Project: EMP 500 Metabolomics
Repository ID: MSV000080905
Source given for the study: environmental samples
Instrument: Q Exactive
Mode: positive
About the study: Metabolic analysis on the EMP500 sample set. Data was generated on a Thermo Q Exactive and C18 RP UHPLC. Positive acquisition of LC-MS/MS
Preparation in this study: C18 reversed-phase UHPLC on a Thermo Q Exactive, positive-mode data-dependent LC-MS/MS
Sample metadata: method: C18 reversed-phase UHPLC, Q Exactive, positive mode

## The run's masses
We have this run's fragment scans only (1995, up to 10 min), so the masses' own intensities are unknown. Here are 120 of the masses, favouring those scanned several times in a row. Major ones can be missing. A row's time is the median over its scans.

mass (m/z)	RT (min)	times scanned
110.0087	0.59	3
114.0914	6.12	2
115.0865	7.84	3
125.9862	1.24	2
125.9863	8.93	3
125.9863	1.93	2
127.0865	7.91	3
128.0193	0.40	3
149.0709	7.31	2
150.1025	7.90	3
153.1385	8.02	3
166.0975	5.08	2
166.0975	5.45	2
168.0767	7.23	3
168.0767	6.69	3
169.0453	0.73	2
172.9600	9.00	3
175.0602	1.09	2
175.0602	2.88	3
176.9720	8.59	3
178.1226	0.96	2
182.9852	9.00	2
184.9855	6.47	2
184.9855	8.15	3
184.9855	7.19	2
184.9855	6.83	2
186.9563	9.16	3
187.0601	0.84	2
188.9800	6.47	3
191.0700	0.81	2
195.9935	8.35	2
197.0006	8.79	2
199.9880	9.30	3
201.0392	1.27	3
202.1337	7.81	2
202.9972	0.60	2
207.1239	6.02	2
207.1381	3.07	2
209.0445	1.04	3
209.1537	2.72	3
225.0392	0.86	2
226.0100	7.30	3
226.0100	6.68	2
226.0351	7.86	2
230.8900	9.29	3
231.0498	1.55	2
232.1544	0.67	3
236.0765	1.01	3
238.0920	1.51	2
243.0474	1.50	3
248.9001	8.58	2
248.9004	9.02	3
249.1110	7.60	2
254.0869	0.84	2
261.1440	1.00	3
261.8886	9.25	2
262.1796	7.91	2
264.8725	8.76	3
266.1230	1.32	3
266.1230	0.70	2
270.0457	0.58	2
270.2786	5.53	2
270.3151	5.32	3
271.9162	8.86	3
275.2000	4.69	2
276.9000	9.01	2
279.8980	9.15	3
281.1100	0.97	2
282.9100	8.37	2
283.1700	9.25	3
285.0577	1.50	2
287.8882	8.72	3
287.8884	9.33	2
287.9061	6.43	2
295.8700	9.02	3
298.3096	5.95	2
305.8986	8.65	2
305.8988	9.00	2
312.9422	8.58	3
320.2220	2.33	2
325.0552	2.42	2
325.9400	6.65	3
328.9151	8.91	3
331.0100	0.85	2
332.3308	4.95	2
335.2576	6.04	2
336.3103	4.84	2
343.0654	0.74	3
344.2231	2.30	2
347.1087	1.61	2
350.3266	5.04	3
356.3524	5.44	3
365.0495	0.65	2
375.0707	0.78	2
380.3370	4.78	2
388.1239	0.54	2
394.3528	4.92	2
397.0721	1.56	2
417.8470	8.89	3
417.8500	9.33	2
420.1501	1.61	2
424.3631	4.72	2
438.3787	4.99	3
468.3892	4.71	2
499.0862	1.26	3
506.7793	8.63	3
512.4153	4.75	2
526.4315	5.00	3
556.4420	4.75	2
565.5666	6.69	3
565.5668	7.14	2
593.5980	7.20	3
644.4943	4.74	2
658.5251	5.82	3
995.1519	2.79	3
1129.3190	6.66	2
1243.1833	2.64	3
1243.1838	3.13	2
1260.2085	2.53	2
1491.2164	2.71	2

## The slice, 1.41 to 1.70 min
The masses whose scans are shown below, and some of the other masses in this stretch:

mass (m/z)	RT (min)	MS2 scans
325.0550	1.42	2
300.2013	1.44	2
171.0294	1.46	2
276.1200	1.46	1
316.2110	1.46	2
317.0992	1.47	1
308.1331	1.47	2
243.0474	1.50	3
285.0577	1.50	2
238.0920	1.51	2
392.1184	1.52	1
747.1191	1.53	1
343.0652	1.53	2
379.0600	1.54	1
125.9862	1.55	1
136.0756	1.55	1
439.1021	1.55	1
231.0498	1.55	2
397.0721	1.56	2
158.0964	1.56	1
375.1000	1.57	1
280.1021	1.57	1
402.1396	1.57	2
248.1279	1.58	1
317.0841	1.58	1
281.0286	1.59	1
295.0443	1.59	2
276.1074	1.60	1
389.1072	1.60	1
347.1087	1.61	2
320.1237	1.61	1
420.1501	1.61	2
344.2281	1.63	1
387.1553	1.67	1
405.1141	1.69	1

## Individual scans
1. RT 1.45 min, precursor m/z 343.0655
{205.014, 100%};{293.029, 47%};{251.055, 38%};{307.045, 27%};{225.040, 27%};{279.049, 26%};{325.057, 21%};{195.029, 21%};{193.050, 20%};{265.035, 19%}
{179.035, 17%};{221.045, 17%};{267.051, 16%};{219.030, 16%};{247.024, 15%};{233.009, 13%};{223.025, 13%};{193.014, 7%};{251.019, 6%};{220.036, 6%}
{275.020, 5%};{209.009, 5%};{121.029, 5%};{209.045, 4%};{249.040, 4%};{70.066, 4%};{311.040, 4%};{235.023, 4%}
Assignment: Composition C14H15O10+; not identified further. Estimated probability 0.98.
Annotated peaks:
121.029 = C7H5O2+
179.035 = C9H7O4+
193.014 = C9H5O5+
193.050 = C10H9O4+
195.029 = C9H7O5+
209.009 = C9H5O6+
209.045 = C10H9O5+
219.030 = C11H7O5+
221.045 = C11H9O5+
223.025 = C10H7O6+
225.040 = C10H9O6+
235.023 = C11H7O6+
247.024 = C12H7O6+
249.040 = C12H9O6+ (loss of C2H6O4)
251.019 = C11H7O7+ (loss of C3H8O3)
251.055 = C12H11O6+ (loss of C2H4O4)
265.035 = C12H9O7+ (loss of C2H6O3)
267.051 = C12H11O7+ (loss of C2H4O3)
275.020 = C13H7O7+
279.049 = C13H11O7+ (loss of CH2O2 + H2O)
293.029 = C13H9O8+
307.045 = C14H11O8+ (loss of 2 H2O)
311.040 = C13H11O9+ (loss of CH4O)
325.057 = C14H13O9+ (loss of H2O)

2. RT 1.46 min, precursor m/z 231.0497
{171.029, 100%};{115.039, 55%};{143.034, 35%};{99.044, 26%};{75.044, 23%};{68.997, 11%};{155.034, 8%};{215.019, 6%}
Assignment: Composition C9H11O7+; not identified further. Estimated probability 0.98.
Annotated peaks:
68.997 = C3HO2+
75.044 = C3H7O2+
99.044 = C5H7O2+
115.039 = C5H7O3+
143.034 = C6H7O4+ (loss of C3H4O3)
155.034 = C7H7O4+ (loss of C2H4O3)
171.029 = C7H7O5+ (loss of C2H4O2)
215.019 = C8H7O7+ (loss of CH4)

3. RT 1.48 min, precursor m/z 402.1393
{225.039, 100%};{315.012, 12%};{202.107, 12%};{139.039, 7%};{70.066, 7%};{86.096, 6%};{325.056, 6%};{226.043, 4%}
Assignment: Best ion formula, uncertain: C17H24NO10+. Another ion of the same compound would help confirm this. Estimated probability 0.51.
Annotated peaks:
70.066 = C4H8N+
86.096 = C5H12N+
139.039 = C7H7O3+
202.107 = C9H16NO4+
225.039 = C10H9O6+
325.056 = C14H13O9+

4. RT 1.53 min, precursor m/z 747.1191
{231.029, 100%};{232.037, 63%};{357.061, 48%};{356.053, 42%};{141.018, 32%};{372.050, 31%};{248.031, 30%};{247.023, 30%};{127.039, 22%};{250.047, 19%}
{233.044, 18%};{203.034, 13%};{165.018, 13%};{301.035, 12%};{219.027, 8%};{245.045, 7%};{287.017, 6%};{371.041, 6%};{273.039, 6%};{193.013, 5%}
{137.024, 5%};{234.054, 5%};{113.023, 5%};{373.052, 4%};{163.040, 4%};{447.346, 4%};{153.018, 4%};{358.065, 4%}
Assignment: Best ion formula, uncertain: C36H27O18+. Estimated probability 0.86. Likely class: Tannins.
Annotated peaks:
113.023 = C5H5O3+
127.039 = C6H7O3+
137.024 = C7H5O3+
141.018 = C6H5O4+
153.018 = C7H5O4+
163.040 = C9H7O3+
165.018 = C8H5O4+
193.013 = C9H5O5+
203.034 = C11H7O4+
231.029 = C12H7O5+
232.037 = C12H8O5+•
233.044 = C12H9O5+
245.045 = C13H9O5+
247.023 = C12H7O6+
248.031 = C12H8O6+•
250.047 = C12H10O6+•
273.039 = C14H9O6+
301.035 = C15H9O7+
356.053 = C18H12O8+•
357.061 = C18H13O8+
371.041 = C18H11O9+
372.050 = C18H12O9+•

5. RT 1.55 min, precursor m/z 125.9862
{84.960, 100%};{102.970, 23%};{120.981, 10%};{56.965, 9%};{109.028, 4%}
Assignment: Likely calcium adduct ion: CaC3H4NO2+. Estimated probability 0.65.

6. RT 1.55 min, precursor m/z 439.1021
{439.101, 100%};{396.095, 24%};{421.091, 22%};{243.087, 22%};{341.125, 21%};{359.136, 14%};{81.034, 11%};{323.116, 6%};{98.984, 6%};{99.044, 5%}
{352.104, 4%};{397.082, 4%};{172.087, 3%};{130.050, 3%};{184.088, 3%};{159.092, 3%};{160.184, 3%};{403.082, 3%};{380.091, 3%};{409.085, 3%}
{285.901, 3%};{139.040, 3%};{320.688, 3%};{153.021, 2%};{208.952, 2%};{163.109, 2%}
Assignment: Ion C17H20N4O8P+, likely [M+H]+ of C17H19N4O8P; structure open. Estimated probability 0.90. Likely class: Pteridines and derivatives.
Chance of each structure:
0.14 Cc1cc2nc3c(O)nc(=O)nc-3n(CC(O)C(O)C3COP(=O)(O)O3)c2cc1C as [M+H]+
0.04 flavin mononucleotide, Cc1cc2nc3c(O)nc(=O)nc-3n(CC(O)C(O)C(O)COP(=O)(O)O)c2cc1C as [M+H-H2O]+
0.03 Cc1cc2nc3c(=O)[nH]c(=O)nc-3n(CC(O)C3OP(=O)(O)OCC3O)c2cc1C as [M+H]+ (in silico)
0.79 something else
Annotated peaks:
81.034 = C5H5O+
98.984 = H4O4P+
99.044 = C5H7O2+
130.050 = C5H8NO3+
159.092 = C10H11N2+
172.087 = C10H10N3+
323.116 = C15H20N2O4P+
341.125 = C17H17N4O4+ (loss of H3PO4)
359.136 = C17H19N4O5+ (loss of HPO3)
396.095 = C16H19N3O7P+ (loss of HNCO)
397.082 = C16H18N2O8P+ (loss of CH2N2)
403.082 = C17H16N4O6P+ (loss of 2 H2O)
421.091 = C17H18N4O7P+ (loss of H2O)
439.101 = precursor

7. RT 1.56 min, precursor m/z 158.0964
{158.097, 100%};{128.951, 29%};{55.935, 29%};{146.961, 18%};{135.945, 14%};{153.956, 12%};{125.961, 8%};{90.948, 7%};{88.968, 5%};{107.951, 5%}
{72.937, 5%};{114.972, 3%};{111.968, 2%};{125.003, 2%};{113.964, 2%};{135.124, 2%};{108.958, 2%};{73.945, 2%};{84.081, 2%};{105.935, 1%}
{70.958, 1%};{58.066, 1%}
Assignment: Best ion formula, uncertain: C11H12N+. May be an in-source fragment. Much of the strong signal is not assigned to this ion.

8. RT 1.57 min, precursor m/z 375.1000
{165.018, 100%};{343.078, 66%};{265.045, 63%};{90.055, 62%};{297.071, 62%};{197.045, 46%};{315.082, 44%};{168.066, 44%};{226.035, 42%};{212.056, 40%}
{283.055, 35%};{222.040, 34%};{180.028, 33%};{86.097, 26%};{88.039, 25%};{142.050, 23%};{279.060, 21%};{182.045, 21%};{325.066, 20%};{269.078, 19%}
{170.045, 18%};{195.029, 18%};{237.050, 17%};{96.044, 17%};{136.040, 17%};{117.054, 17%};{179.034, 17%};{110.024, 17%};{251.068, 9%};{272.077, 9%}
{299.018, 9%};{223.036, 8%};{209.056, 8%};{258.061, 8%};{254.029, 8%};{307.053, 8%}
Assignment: Small ions: 168.066 C8H10NO3+, 142.050 C6H8NO3+, 117.054 C5H9O3+, 110.024 C5H4NO2+, 90.055 C3H8NO2+, 88.039 C3H6NO2+, 86.097 C5H12N+. Often a marker: 86.097 (leucine or isoleucine immonium); isomers are possible. No formula scored well. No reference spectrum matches.

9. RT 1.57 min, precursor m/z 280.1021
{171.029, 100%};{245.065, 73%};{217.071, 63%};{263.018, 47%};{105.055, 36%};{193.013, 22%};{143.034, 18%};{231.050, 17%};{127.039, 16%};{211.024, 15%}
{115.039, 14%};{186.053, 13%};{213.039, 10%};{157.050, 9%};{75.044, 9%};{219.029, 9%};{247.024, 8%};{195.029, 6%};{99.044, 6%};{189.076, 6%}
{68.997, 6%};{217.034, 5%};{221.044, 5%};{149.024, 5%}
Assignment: Best ion formula, uncertain: C10H18NO8+. Estimated probability 0.82.
Annotated peaks:
68.997 = C3HO2+
75.044 = C3H7O2+
99.044 = C5H7O2+
105.055 = C4H9O3+
115.039 = C5H7O3+
127.039 = C6H7O3+
143.034 = C6H7O4+
149.024 = C8H5O3+
157.050 = C7H9O4+
171.029 = C7H7O5+
186.053 = C8H10O5+•
189.076 = C8H13O5+ (loss of C2H5NO3)
195.029 = C9H7O5+
213.039 = C9H9O6+
217.034 = C8H9O7+
217.071 = C9H13O6+ (loss of CH5NO2)
231.050 = C9H11O7+
245.065 = C10H13O7+ (loss of H2O + NH3)

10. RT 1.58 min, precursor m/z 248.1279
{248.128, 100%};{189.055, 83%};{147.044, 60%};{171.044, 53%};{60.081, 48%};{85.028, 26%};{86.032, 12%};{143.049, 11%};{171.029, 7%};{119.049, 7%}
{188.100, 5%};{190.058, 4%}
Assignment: Composition C14H18NO3+; not identified further. Estimated probability 0.97.
Annotated peaks:
60.081 = C3H10N+
85.028 = C4H5O2+
119.049 = C8H7O+
143.049 = C10H7O+
147.044 = C9H7O2+
171.044 = C11H7O2+
189.055 = C11H9O3+ (loss of C3H9N)
248.128 = precursor

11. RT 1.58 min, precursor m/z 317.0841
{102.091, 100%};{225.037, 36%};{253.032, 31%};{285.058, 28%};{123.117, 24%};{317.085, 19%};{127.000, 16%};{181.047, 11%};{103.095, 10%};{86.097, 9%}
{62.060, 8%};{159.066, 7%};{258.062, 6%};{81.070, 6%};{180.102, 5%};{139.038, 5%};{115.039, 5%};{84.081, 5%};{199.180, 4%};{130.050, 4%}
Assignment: Best ion formula, uncertain: C11H18NaO9+. May be an in-source fragment. Estimated probability 0.51.
Annotated peaks:
81.070 = C6H9+
115.039 = C5H7O3+
127.000 = C3H4NaO4+
159.066 = C7H11O4+
181.047 = C7H10NaO4+
225.037 = C8H10NaO6+ (loss of C3H8O3)
285.058 = C10H14NaO8+ (loss of CH4O)
317.085 = precursor

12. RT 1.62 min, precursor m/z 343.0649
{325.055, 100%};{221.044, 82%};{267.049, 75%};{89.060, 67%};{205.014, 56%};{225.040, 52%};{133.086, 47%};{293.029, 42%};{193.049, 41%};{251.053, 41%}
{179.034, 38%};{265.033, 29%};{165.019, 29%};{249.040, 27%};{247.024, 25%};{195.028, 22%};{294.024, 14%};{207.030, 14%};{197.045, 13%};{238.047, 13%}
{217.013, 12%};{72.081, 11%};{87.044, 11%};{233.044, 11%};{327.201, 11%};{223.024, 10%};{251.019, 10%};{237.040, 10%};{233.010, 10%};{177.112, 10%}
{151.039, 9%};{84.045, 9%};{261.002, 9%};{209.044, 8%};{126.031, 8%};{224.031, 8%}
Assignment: Best ion formula, uncertain: C14H15O10+. Estimated probability 0.81.
Annotated peaks:
87.044 = C4H7O2+
89.060 = C4H9O2+
151.039 = C8H7O3+
165.019 = C8H5O4+
179.034 = C9H7O4+
193.049 = C10H9O4+
195.028 = C9H7O5+
197.045 = C9H9O5+
207.030 = C10H7O5+
209.044 = C10H9O5+
221.044 = C11H9O5+
223.024 = C10H7O6+
225.040 = C10H9O6+
233.044 = C12H9O5+
237.040 = C11H9O6+
238.047 = C11H10O6+•
247.024 = C12H7O6+
249.040 = C12H9O6+ (loss of C2H6O4)
251.019 = C11H7O7+ (loss of C3H8O3)
265.033 = C12H9O7+ (loss of C2H6O3)
267.049 = C12H11O7+ (loss of C2H4O3)
293.029 = C13H9O8+
325.055 = C14H13O9+ (loss of H2O)

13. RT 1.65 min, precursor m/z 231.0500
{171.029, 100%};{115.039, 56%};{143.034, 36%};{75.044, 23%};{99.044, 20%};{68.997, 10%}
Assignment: Composition C9H11O7+; not identified further. Estimated probability 0.98.
Annotated peaks:
68.997 = C3HO2+
75.044 = C3H7O2+
99.044 = C5H7O2+
115.039 = C5H7O3+
143.034 = C6H7O4+ (loss of C3H4O3)
171.029 = C7H7O5+ (loss of C2H4O2)

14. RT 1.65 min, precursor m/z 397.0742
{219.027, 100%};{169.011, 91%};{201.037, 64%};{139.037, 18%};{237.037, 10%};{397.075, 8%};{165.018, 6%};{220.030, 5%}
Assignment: Candidate ion formulas, none certain: C15H18NaO11+, score 0.60. If right, neutral C15H18O11, [M+Na]+. Assuming C15H18NaO11+: assigned product ions: 237.037 C9H10NaO6+, 219.027 C9H8NaO5+, 201.037 C6H10NaO6+, 169.011 C5H6NaO5+, 165.018 C8H5O4+, 139.037 C5H8NaO3+. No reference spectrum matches.

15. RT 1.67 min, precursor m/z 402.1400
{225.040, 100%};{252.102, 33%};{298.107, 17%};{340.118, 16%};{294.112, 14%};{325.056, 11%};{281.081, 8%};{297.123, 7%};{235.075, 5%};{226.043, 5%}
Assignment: No formula scored well. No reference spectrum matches.

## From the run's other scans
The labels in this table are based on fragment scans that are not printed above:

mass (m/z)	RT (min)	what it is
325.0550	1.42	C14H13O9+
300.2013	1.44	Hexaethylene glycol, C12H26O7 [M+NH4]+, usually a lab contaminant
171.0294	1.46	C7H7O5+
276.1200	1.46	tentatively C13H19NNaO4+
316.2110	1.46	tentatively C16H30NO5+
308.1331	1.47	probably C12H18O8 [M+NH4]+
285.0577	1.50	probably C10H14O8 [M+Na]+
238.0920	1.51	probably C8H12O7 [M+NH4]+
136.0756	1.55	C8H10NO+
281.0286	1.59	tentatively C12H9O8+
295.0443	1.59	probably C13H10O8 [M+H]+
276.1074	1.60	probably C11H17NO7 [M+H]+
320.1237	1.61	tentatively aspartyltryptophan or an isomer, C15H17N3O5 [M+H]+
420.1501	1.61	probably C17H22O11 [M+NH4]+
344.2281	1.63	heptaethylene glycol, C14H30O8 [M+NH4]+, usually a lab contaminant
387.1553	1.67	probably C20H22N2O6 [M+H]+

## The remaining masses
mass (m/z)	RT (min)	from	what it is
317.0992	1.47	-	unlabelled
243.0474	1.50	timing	probably [M+Na]+ of the molecule that gives 238.0920 (C8H12O7)
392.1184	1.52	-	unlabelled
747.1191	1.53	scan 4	tentatively C36H27O18+
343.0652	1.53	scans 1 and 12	C14H15O10+
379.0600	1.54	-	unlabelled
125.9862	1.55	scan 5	probably a calcium adduct ion
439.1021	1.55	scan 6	probably C17H19N4O8P [M+H]+
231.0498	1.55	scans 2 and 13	C9H11O7+
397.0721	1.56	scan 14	unlabelled
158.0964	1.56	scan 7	tentatively C11H12N+ (the spectrum may be mixed)
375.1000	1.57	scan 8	unlabelled
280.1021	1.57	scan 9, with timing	probably [M+NH4]+ of the molecule that gives 285.0577 (C10H14O8)
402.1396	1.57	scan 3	tentatively C17H24NO10+
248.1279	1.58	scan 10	C14H18NO3+
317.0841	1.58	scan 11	tentatively C11H18NaO9+
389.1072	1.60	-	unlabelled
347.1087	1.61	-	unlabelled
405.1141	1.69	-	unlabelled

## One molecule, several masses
- At 1.50 min, 2 masses probably come from one molecule, C10H14O8: 285.0577 [M+Na]+ and 280.1021 [M+NH4]+.
- At 1.51 min, 2 masses probably come from one molecule, C8H12O7: 238.0920 [M+NH4]+ and 243.0474 [M+Na]+.